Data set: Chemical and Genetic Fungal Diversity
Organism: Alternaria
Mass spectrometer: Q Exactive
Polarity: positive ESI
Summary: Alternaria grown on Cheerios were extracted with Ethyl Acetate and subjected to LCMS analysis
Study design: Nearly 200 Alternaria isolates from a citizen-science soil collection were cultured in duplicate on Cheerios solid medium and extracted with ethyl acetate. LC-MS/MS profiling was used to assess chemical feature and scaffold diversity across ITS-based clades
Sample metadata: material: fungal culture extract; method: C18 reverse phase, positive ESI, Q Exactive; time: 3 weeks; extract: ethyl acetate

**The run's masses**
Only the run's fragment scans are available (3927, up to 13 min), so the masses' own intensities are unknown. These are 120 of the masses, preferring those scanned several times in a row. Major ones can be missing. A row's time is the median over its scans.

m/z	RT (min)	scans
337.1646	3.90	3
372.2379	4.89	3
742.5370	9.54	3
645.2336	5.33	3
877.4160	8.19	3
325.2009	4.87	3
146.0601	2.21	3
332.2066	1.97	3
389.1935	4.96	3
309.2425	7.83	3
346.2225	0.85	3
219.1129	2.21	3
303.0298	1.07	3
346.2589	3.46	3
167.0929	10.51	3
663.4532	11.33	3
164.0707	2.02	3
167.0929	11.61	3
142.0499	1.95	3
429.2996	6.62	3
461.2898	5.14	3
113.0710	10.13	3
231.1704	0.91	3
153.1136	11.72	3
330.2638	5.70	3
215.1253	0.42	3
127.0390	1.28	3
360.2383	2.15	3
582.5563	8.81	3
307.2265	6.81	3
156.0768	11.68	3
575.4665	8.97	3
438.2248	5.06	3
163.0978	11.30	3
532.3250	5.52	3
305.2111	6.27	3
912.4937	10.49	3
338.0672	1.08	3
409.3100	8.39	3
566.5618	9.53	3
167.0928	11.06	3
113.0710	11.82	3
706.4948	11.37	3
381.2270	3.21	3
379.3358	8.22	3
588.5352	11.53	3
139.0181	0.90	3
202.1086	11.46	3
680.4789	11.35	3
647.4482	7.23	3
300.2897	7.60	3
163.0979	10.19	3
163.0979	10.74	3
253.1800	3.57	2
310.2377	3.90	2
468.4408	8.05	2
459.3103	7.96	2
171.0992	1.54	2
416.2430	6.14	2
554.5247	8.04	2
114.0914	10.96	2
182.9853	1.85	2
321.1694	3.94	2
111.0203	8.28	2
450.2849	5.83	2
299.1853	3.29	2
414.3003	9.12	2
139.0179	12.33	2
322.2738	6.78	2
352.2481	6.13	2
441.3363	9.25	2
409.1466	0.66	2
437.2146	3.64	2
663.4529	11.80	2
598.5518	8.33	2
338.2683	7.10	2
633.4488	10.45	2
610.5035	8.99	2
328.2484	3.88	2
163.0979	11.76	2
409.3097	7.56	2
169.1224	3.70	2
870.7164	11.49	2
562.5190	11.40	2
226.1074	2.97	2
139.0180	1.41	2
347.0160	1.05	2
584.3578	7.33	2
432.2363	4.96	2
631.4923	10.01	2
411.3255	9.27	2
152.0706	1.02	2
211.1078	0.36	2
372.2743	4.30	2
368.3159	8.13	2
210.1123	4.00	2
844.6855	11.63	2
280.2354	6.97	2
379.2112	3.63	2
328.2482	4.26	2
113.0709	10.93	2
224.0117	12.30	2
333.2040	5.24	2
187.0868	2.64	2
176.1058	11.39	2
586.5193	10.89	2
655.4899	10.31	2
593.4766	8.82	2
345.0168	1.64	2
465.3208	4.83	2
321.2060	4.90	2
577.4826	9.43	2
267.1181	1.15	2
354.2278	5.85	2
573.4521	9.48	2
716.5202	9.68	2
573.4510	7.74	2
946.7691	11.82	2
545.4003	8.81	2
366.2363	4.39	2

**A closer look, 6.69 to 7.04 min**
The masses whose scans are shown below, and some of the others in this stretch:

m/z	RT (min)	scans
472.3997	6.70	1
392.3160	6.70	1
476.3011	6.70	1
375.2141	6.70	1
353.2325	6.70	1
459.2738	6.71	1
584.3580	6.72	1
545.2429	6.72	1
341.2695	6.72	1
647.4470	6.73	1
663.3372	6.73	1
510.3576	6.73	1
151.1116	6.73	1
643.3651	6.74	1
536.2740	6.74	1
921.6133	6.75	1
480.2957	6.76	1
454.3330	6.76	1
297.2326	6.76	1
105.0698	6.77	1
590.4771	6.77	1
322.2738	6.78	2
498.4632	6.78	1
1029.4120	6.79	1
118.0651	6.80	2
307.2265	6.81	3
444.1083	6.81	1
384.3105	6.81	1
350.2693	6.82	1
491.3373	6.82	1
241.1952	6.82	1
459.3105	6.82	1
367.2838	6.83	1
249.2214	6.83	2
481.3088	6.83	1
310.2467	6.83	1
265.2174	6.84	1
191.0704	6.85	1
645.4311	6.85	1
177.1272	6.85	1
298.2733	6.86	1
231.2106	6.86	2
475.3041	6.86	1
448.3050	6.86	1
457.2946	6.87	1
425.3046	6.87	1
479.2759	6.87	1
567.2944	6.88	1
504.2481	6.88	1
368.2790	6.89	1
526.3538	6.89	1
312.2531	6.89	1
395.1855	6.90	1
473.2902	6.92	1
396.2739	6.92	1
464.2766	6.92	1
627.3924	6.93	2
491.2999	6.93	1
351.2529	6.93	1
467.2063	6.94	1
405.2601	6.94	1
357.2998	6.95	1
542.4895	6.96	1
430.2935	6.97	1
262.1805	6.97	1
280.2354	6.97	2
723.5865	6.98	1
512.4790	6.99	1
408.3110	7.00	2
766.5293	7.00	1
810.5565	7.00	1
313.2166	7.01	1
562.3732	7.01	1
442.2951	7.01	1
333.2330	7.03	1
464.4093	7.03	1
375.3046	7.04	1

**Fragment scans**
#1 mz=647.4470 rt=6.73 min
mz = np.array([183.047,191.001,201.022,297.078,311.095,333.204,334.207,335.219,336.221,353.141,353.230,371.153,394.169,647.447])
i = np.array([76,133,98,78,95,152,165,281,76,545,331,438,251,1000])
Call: No formula scored well. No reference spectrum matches.

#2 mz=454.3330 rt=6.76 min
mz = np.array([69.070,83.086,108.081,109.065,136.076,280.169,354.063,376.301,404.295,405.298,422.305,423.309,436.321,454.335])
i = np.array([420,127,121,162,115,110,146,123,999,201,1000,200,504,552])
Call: Neutral losses: H2O to 436.321. Candidate ion formulas, none certain: C29H44NO3+, score 0.79. Assuming C29H44NO3+: fragments: 436.321 C29H42NO2+, 422.305 C28H40NO2+, 404.295 C28H38NO+, 376.301 C27H38N+, 280.169 C19H22NO+, 136.076 C8H10NO+, 109.065 C7H9O+, 108.081 C7H10N+, 83.086 C6H11+, 69.070 C5H9+. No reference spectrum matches.

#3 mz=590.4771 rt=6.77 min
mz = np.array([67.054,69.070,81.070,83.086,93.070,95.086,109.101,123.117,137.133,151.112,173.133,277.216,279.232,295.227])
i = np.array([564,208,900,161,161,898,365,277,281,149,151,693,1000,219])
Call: Best ion formula, uncertain: C36H64NO5+.
Assigned peaks: 67.054 C5H7+; 69.070 C5H9+; 81.070 C6H9+; 83.086 C6H11+; 93.070 C7H9+; 95.086 C7H11+; 109.101 C8H13+; 123.117 C9H15+; 137.133 C10H17+; 151.112 C10H15O+; 173.133 C13H17+; 277.216 C18H29O2+; 279.232 C18H31O2+; 295.227 C18H31O3+

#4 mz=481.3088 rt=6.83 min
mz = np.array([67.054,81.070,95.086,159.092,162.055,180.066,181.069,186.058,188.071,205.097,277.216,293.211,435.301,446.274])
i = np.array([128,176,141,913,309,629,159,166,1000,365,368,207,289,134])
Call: Candidate ion formulas, none certain: C26H45N2O4S+, score 0.58. Top candidate: [M+H]+ of C26H44N2O4S. Assuming C26H45N2O4S+: assigned ions: 293.211 C18H29O3+, 277.216 C18H29O2+, 205.097 C11H13N2O2+, 188.071 C11H10NO2+, 186.058 C8H12NO2S+, 180.066 C9H10NO3+, 162.055 C9H8NO2+, 159.092 C10H11N2+, 95.086 C7H11+, 81.070 C6H9+, 67.054 C5H7+. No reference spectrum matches.

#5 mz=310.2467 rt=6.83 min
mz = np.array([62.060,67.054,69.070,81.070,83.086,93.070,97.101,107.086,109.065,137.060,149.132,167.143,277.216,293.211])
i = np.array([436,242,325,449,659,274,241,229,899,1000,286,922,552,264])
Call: Small ions: 109.065 C7H9O+, 107.086 C8H11+, 97.101 C7H13+, 93.070 C7H9+, 83.086 C6H11+, 81.070 C6H9+, 69.070 C5H9+, 67.054 C5H7+, 62.060 C2H8NO+. No formula scored well. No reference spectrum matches.

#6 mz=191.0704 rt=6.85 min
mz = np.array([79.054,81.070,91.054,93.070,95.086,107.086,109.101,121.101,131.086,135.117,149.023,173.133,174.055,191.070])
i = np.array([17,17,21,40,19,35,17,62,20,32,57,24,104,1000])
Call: Composition C11H11O3+; not identified further. A better scan would help confirm this.

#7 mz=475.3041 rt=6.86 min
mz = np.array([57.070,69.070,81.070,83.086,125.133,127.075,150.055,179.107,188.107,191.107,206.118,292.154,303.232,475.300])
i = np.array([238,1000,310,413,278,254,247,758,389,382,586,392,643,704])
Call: Small ions: 127.075 C7H11O2+, 125.133 C9H17+, 83.086 C6H11+, 81.070 C6H9+, 69.070 C5H9+, 57.070 C4H9+. Candidate ion formulas, none certain: C27H40N4NaO2+, score 0.10. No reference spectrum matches.

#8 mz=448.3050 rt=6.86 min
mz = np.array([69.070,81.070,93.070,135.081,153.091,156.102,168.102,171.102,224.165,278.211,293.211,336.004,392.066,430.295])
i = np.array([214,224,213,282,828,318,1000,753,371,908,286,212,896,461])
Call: Neutral losses: H2O to 430.295. Small ions: 171.102 C9H15O3+, 168.102 C9H14NO2+, 156.102 C8H14NO2+, 153.091 C9H13O2+, 135.081 C9H11O+, 93.070 C7H9+, 81.070 C6H9+, 69.070 C5H9+. No formula scored well. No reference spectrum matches.

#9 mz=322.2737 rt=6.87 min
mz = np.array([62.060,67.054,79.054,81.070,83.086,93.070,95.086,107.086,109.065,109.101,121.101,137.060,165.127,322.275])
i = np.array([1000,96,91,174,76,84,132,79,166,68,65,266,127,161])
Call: Lipid: NAE 18:3 (C20H35NO2, [M+H]+).
Assigned peaks: 62.060 C2H8NO+; 67.054 C5H7+; 79.054 C6H7+; 81.070 C6H9+; 83.086 C6H11+; 93.070 C7H9+; 95.086 C7H11+; 107.086 C8H11+; 109.065 C7H9O+; 109.101 C8H13+; 137.060 C8H9O2+; 165.127 C11H17O+; 322.275 C20H36NO2+ (precursor)

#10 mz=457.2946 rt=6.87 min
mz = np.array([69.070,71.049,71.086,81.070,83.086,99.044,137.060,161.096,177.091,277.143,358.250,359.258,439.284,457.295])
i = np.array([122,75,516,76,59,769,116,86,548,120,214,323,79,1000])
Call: Composition C28H41O5+; not identified further.
Assigned peaks: 69.070 C5H9+; 71.049 C4H7O+; 71.086 C5H11+; 81.070 C6H9+; 83.086 C6H11+; 99.044 C5H7O2+; 137.060 C8H9O2+; 161.096 C11H13O+; 177.091 C11H13O2+; 277.143 C16H21O4+; 358.250 C23H34O3+•; 359.258 C23H35O3+ (loss of C5H6O2); 439.284 C28H39O4+ (loss of H2O); 457.295 C28H41O5+ (precursor)

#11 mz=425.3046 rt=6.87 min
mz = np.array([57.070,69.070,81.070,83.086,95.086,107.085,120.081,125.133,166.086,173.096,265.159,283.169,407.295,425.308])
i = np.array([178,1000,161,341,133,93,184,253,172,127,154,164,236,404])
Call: Formula only (level 4): ion C28H41O3+; adduct uncertain.
Assigned peaks: 57.070 C4H9+; 69.070 C5H9+; 81.070 C6H9+; 83.086 C6H11+; 95.086 C7H11+; 107.085 C8H11+; 125.133 C9H17+; 173.096 C12H13O+; 265.159 C19H21O+; 283.169 C19H23O2+; 407.295 C28H39O2+ (loss of H2O); 425.308 C28H41O3+ (precursor)

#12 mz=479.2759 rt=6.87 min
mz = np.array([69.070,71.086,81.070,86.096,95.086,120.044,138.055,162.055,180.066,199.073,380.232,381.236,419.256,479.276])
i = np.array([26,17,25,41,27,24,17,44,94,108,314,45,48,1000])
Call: Neutral losses: C2H4O2 to 419.256. Small ions: 138.055 C7H8NO2+, 95.086 C7H11+, 86.096 C5H12N+, 81.070 C6H9+, 71.086 C5H11+, 69.070 C5H9+. No formula scored well. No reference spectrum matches.

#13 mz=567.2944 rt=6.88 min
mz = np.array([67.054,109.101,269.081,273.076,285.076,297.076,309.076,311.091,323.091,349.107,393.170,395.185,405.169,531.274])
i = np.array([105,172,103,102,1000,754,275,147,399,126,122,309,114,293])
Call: Neutral losses: 2 H2O to 531.274. Candidate ion formulas, none certain: C33H43O8+, score 0.68; C27H44N4O7P+, score 0.18; C25H47N2O10S+, score 0.11. Assuming C33H43O8+: fragment formulas: 531.274 C33H39O6+, 405.169 C25H25O5+, 395.185 C24H27O5+, 393.170 C24H25O5+, 349.107 C21H17O5+, 323.091 C19H15O5+, 311.091 C18H15O5+, 309.076 C18H13O5+, 297.076 C17H13O5+, 285.076 C16H13O5+, 273.076 C15H13O5+, 269.081 C16H13O4+, 109.101 C8H13+, 67.054 C5H7+. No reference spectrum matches.

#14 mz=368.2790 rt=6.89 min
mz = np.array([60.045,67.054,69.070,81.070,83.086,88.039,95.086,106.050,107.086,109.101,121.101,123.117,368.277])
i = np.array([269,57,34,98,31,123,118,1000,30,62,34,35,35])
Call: Composition C21H38NO4+; not identified further.
Assigned peaks: 60.045 C2H6NO+; 67.054 C5H7+; 81.070 C6H9+; 88.039 C3H6NO2+; 95.086 C7H11+; 106.050 C3H8NO3+; 109.101 C8H13+; 368.277 C21H38NO4+ (precursor)

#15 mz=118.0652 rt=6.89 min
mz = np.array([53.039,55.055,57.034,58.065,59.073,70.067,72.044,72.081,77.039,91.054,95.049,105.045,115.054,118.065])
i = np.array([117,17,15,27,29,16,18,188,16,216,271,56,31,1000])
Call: Best ion formula, uncertain: C8H8N+.

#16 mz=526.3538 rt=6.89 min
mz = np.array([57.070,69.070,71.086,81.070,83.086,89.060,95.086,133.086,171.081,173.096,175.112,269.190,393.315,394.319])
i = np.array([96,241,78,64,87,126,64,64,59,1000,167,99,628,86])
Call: Best ion formula, uncertain: C32H48NO5+.
Assigned peaks: 57.070 C4H9+; 69.070 C5H9+; 71.086 C5H11+; 81.070 C6H9+; 83.086 C6H11+; 95.086 C7H11+; 171.081 C12H11O+; 173.096 C12H13O+; 175.112 C12H15O+; 269.190 C19H25O+; 393.315 C28H41O+

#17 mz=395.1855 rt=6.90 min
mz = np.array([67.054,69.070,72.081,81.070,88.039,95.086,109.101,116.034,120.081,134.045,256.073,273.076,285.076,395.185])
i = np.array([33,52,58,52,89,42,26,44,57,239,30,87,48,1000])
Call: Small ions: 120.081 C8H10N+, 116.034 C4H6NO3+, 109.101 C8H13+, 95.086 C7H11+, 88.039 C3H6NO2+, 81.070 C6H9+, 72.081 C4H10N+, 69.070 C5H9+, 67.054 C5H7+. Often a marker: 120.081 (phenylalanine immonium); isomers are possible. Candidate ion formulas, none certain: C16H31N2O7S+, score 0.08. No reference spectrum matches.

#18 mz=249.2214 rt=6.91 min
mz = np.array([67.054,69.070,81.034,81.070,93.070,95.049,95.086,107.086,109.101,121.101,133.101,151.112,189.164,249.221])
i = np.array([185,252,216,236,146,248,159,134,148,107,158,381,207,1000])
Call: Composition C17H29O+; not identified further.
Assigned peaks: 67.054 C5H7+; 69.070 C5H9+; 81.034 C5H5O+; 81.070 C6H9+; 93.070 C7H9+; 95.049 C6H7O+; 95.086 C7H11+; 107.086 C8H11+; 109.101 C8H13+; 151.112 C10H15O+ (loss of C7H14); 189.164 C14H21+ (loss of C3H8O); 249.221 C17H29O+ (precursor)

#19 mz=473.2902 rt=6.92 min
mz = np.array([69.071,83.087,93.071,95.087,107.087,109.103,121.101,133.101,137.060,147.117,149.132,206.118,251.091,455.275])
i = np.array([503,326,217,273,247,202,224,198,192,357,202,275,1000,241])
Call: Small ions: 149.132 C11H17+, 137.060 C8H9O2+. No formula scored well. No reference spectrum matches.

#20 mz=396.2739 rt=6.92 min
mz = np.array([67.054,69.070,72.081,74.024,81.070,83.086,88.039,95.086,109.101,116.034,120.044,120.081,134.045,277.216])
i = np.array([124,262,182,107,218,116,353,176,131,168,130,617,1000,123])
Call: Likely formula C22H37NO5 ([M+H]+, ion C22H38NO5+).
Assigned peaks: 67.054 C5H7+; 69.070 C5H9+; 72.081 C4H10N+; 74.024 C2H4NO2+; 81.070 C6H9+; 83.086 C6H11+; 88.039 C3H6NO2+; 95.086 C7H11+; 109.101 C8H13+; 116.034 C4H6NO3+; 120.044 C7H6NO+; 120.081 C8H10N+; 134.045 C4H8NO4+; 277.216 C18H29O2+

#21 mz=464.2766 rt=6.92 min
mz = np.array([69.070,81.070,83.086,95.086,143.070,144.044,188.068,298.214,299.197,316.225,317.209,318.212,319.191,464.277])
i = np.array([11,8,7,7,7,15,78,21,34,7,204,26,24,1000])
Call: Likely formula C27H39NO4 ([M+Na]+, ion C27H39NNaO4+). This ion alone may not settle the call.
Assigned peaks: 69.070 C5H9+; 144.044 C9H6NO+; 188.068 C9H11NNaO2+; 298.214 C18H29NNaO+; 317.209 C18H30NaO3+; 319.191 C19H27O4+; 464.277 C27H39NNaO4+ (precursor)

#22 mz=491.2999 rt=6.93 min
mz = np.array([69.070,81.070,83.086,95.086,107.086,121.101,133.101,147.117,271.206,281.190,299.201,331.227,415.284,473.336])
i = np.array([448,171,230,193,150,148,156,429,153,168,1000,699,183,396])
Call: Likely formula C28H42O7 ([M+H]+, ion C28H43O7+).
Assigned peaks: 69.070 C5H9+; 81.070 C6H9+; 83.086 C6H11+; 95.086 C7H11+; 107.086 C8H11+; 271.206 C19H27O+; 281.190 C20H25O+; 299.201 C20H27O2+; 331.227 C21H31O3+; 415.284 C26H39O4+ (loss of C2H4O3)

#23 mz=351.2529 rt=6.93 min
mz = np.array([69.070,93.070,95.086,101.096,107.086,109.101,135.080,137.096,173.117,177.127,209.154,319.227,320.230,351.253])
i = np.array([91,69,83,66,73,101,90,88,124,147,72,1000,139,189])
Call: Likely formula C21H34O4 ([M+H]+, ion C21H35O4+).
Assigned peaks: 69.070 C5H9+; 93.070 C7H9+; 95.086 C7H11+; 101.096 C6H13O+; 107.086 C8H11+; 109.101 C8H13+; 135.080 C9H11O+; 137.096 C9H13O+; 173.117 C9H17O3+; 177.127 C12H17O+; 209.154 C13H21O2+; 319.227 C20H31O3+ (loss of CH4O); 351.253 C21H35O4+ (precursor)

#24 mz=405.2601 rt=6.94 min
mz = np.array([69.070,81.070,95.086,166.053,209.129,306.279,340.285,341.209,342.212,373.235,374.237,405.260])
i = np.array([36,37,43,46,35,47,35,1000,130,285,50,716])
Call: Likely formula C22H38O5 ([M+Na]+, ion C22H38NaO5+).
Assigned peaks: 95.086 C7H11+; 373.235 C21H34NaO4+ (loss of CH4O); 405.260 C22H38NaO5+ (precursor)
Ranked candidates for C22H38O5 [M+Na]+: CCCCCC(C=CC1C(OC)CC(=O)C1CCCCCCC(=O)O)OC 12%; something else 88%

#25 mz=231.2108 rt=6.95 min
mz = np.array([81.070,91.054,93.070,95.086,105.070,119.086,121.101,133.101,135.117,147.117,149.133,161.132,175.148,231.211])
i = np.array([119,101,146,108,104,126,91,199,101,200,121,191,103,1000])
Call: Composition C17H27+; not identified further.
Assigned peaks: 81.070 C6H9+; 91.054 C7H7+; 93.070 C7H9+; 95.086 C7H11+; 105.070 C8H9+; 119.086 C9H11+; 149.133 C11H17+ (loss of C6H10); 161.132 C12H17+ (loss of C5H10); 175.148 C13H19+ (loss of C4H8); 231.211 C17H27+ (precursor)

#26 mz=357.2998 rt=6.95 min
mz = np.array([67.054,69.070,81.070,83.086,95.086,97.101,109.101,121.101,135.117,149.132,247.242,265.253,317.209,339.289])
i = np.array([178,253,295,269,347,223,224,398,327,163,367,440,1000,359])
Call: Composition C21H41O4+; not identified further.
Assigned peaks: 67.054 C5H7+; 69.070 C5H9+; 81.070 C6H9+; 83.086 C6H11+; 95.086 C7H11+; 97.101 C7H13+; 109.101 C8H13+; 149.132 C11H17+; 247.242 C18H31+; 265.253 C18H33O+ (loss of C3H8O3); 339.289 C21H39O3+ (loss of H2O)

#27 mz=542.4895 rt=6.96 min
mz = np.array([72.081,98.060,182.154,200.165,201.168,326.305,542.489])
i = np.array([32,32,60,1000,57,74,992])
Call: Best ion formula, uncertain: C31H64N3O4+.
Assigned peaks: 182.154 C11H20NO+; 200.165 C11H22NO2+; 326.305 C20H40NO2+; 542.489 C31H64N3O4+ (precursor)

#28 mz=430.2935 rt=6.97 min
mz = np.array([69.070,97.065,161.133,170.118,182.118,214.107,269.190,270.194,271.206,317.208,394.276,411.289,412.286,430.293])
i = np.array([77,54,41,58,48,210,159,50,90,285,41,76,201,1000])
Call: Best ion formula, uncertain: C24H41NNaO4+. This ion alone may not settle the call.
Assigned peaks: 69.070 C5H9+; 97.065 C6H9O+; 161.133 C12H17+; 170.118 C9H16NO2+; 182.118 C10H16NO2+; 214.107 C10H16NO4+; 271.206 C19H27O+; 317.208 C18H30NaO3+; 430.293 C24H41NNaO4+ (precursor)

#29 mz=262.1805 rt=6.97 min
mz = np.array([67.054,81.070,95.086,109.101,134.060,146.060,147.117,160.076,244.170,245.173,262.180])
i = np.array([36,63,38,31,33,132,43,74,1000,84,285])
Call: Composition C16H24NO2+; not identified further.
Assigned peaks: 81.070 C6H9+; 146.060 C9H8NO+; 160.076 C10H10NO+; 244.170 C16H22NO+ (loss of H2O); 262.180 C16H24NO2+ (precursor)

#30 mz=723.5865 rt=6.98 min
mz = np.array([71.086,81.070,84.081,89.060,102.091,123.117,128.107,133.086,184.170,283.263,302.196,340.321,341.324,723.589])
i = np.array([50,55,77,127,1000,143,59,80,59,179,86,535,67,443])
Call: Best ion formula, uncertain: C42H79N2O7+. A better scan would help confirm this.
Assigned peaks: 71.086 C5H11+; 81.070 C6H9+; 84.081 C5H10N+; 102.091 C5H12NO+; 123.117 C9H15+; 128.107 C7H14NO+; 184.170 C11H22NO+; 283.263 C18H35O2+; 302.196 C15H28NO5+; 340.321 C21H42NO2+; 723.589 C42H79N2O7+ (precursor)
Ranked candidates for C42H78N2O7 [M+H]+: CCCCCCCCCCCCCCCC(=O)OCCN1C(C)(C)CC(OC(=O)CCC(=O)OC2CC(C)(C)N(CCO)C(C)(C)C2)CC1(C)C (in silico) 12%; something else 88%

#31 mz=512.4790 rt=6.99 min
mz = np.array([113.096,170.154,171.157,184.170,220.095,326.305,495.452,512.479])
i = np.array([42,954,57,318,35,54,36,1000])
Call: Best formula C30H61N3O3 as [M+H]+; not identified further.
Assigned peaks: 113.096 C7H13O+; 170.154 C10H20NO+; 184.170 C11H22NO+; 326.305 C20H40NO2+; 512.479 C30H62N3O3+ (precursor)

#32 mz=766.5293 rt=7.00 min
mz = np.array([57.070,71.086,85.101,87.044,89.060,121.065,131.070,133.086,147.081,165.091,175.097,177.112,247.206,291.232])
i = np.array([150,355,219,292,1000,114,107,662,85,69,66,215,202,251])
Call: Tentatively CCCCCCCCCc1ccc(OCCOCCOCCOCCOCCOCCOCCOCCOCCOCCOCCOCCO)cc1 or a related isomer (C39H72O13, [M+NH4]+).
Assigned peaks: 57.070 C4H9+; 71.086 C5H11+; 85.101 C6H13+; 87.044 C4H7O2+; 89.060 C4H9O2+; 121.065 C8H9O+; 131.070 C6H11O3+; 147.081 C10H11O+; 165.091 C10H13O2+; 175.097 C8H15O4+; 177.112 C8H17O4+; 247.206 C17H27O+; 291.232 C19H31O2+
Ranked candidates for C39H72O13 [M+NH4]+: CCCCCCCCCc1ccc(OCCOCCOCCOCCOCCOCCOCCOCCOCCOCCOCCOCCO)cc1 33%; CCCCCCC(C)(C)c1ccc(OCCOCCOCCOCCOCCOCCOCCOCCOCCOCCOCCOCCO)cc1 4%; something else 63%

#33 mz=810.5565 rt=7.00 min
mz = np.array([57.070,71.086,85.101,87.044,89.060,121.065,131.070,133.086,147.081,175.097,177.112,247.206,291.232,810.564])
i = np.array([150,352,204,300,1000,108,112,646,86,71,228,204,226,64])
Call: Tentatively CCCCCCCCCc1ccc(OCCOCCOCCOCCOCCOCCOCCOCCOCCOCCOCCOCCOCCO)cc1 or a related isomer (C41H76O14, [M+NH4]+).
Assigned peaks: 57.070 C4H9+; 71.086 C5H11+; 85.101 C6H13+; 87.044 C4H7O2+; 89.060 C4H9O2+; 121.065 C8H9O+; 131.070 C6H11O3+; 147.081 C10H11O+; 175.097 C8H15O4+; 177.112 C8H17O4+; 247.206 C17H27O+; 291.232 C19H31O2+; 810.564 C41H80NO14+ (precursor)
Ranked candidates for C41H76O14 [M+NH4]+: CCCCCCCCCc1ccc(OCCOCCOCCOCCOCCOCCOCCOCCOCCOCCOCCOCCOCCO)cc1 23%; CCCCCCC(C)(C)c1ccc(OCCOCCOCCOCCOCCOCCOCCOCCOCCOCCOCCOCCOCCO)cc1 5%; CCC(C)CCC(CC)c1ccc(OCCOCCOCCOCCOCCOCCOCCOCCOCCOCCOCCOCCOCCO)cc1 5%; CCCCCC(C)(CC)c1ccc(OCCOCCOCCOCCOCCOCCOCCOCCOCCOCCOCCOCCOCCO)cc1 3%; something else 64%

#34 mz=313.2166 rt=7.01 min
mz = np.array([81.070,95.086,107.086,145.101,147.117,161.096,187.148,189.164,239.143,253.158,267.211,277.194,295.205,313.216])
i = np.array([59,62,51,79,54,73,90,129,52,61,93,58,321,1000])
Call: Composition C21H29O2+; not identified further.
Assigned peaks: 81.070 C6H9+; 95.086 C7H11+; 107.086 C8H11+; 145.101 C11H13+; 161.096 C11H13O+; 187.148 C14H19+; 189.164 C14H21+; 239.143 C17H19O+ (loss of C4H10O); 253.158 C18H21O+ (loss of C3H8O); 267.211 C20H27+ (loss of CH2O2); 295.205 C21H27O+ (loss of H2O); 313.216 C21H29O2+ (precursor)

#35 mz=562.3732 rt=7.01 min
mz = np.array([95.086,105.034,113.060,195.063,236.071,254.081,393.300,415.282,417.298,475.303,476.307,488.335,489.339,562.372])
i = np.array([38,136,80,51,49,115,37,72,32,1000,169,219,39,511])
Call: Best ion formula, uncertain: C30H53NNaO7+.
Assigned peaks: 105.034 C7H5O+; 113.060 C6H9O2+; 195.063 C8H12NaO4+; 415.282 C24H40NaO4+; 475.303 C26H44NaO6+ (loss of C4H9NO); 488.335 C27H47NNaO5+ (loss of C3H6O2); 562.372 C30H53NNaO7+ (precursor)

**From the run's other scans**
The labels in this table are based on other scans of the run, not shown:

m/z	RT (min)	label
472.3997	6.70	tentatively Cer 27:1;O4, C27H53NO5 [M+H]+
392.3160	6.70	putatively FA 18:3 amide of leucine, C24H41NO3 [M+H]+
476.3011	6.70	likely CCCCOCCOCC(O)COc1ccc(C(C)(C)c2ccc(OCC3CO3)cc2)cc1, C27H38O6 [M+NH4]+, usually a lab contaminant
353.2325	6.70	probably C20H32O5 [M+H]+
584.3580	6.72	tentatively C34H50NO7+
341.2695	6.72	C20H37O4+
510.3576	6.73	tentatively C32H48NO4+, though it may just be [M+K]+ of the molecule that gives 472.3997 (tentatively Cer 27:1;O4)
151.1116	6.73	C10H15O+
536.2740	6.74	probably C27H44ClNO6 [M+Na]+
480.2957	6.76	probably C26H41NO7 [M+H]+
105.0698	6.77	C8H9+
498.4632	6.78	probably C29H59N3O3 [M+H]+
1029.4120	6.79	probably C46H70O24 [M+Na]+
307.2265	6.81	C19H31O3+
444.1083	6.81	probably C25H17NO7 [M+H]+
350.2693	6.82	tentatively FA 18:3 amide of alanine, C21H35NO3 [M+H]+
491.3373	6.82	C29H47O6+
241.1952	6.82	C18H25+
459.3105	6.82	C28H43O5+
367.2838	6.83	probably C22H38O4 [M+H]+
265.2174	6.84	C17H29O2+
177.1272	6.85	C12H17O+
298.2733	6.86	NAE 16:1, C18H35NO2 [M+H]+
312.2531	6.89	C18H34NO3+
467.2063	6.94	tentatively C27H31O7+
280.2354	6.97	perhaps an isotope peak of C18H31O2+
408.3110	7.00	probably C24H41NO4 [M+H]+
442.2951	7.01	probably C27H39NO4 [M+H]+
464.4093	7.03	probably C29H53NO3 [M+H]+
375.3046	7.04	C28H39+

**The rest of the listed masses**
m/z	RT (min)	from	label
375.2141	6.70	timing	probably [M+Na]+ of the molecule that gives 353.2325 (C20H32O5)
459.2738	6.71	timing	probably [M+H]+ of the molecule that gives 476.3011 (C27H38O6), usually a lab contaminant
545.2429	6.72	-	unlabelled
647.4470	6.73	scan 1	unlabelled
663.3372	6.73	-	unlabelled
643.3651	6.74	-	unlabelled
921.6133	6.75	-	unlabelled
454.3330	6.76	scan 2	unlabelled
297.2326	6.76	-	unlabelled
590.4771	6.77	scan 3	tentatively C36H64NO5+
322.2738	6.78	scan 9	NAE 18:3, C20H35NO2 [M+H]+
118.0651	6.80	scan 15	tentatively C8H8N+
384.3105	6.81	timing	probably [M+NH4]+ of the molecule that gives 367.2838 (C22H38O4)
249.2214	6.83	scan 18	C17H29O+
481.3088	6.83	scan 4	unlabelled
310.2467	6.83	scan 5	unlabelled
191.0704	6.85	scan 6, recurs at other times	probably C11H11O3+ (perhaps background, or a peak's tail)
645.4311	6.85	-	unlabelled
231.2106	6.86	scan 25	C17H27+
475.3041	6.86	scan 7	unlabelled
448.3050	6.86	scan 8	unlabelled
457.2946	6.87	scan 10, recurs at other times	C28H41O5+ (perhaps background, or a peak's tail)
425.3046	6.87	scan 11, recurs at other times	C28H41O3+ (perhaps background, or a peak's tail)
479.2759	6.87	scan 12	unlabelled
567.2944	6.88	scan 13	unlabelled
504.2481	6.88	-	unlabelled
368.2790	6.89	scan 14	C21H38NO4+
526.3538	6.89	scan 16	tentatively C32H48NO5+
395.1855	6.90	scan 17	unlabelled
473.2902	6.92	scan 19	unlabelled
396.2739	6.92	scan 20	probably C22H37NO5 [M+H]+
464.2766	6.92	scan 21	probably C27H39NO4 [M+Na]+
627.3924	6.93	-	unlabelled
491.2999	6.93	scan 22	probably C28H42O7 [M+H]+
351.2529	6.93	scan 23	probably C21H34O4 [M+H]+
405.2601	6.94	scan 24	probably C22H38O5 [M+Na]+
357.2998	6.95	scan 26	C21H41O4+
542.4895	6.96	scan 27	tentatively C31H64N3O4+
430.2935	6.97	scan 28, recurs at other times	tentatively C24H41NNaO4+ (perhaps background, or a peak's tail)
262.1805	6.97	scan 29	C16H24NO2+
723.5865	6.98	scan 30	tentatively C42H79N2O7+
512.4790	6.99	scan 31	probably C30H61N3O3 [M+H]+
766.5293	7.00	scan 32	tentatively CCCCCCCCCc1ccc(OCCOCCOCCOCCOCCOCCOCCOCCOCCOCCOCCOCCO)cc1 or an isomer, C39H72O13 [M+NH4]+, usually a lab contaminant
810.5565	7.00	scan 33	tentatively CCCCCCCCCc1ccc(OCCOCCOCCOCCOCCOCCOCCOCCOCCOCCOCCOCCOCCO)cc1 or an isomer, C41H76O14 [M+NH4]+, usually a lab contaminant
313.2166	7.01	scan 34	C21H29O2+
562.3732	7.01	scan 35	tentatively C30H53NNaO7+
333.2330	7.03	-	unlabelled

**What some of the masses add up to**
- At 6.70 min, 2 masses probably come from one molecule, likely CCCCOCCOCC(O)COc1ccc(C(C)(C)c2ccc(OCC3CO3)cc2)cc1 (C27H38O6), usually a lab contaminant: 476.3011 [M+NH4]+ and 459.2738 [M+H]+.
- At 6.70 min, 2 masses probably come from one molecule, C20H32O5: 353.2325 [M+H]+ and 375.2141 [M+Na]+.
- At 6.83 min, 2 masses probably come from one molecule, C22H38O4: 367.2838 [M+H]+ and 384.3105 [M+NH4]+.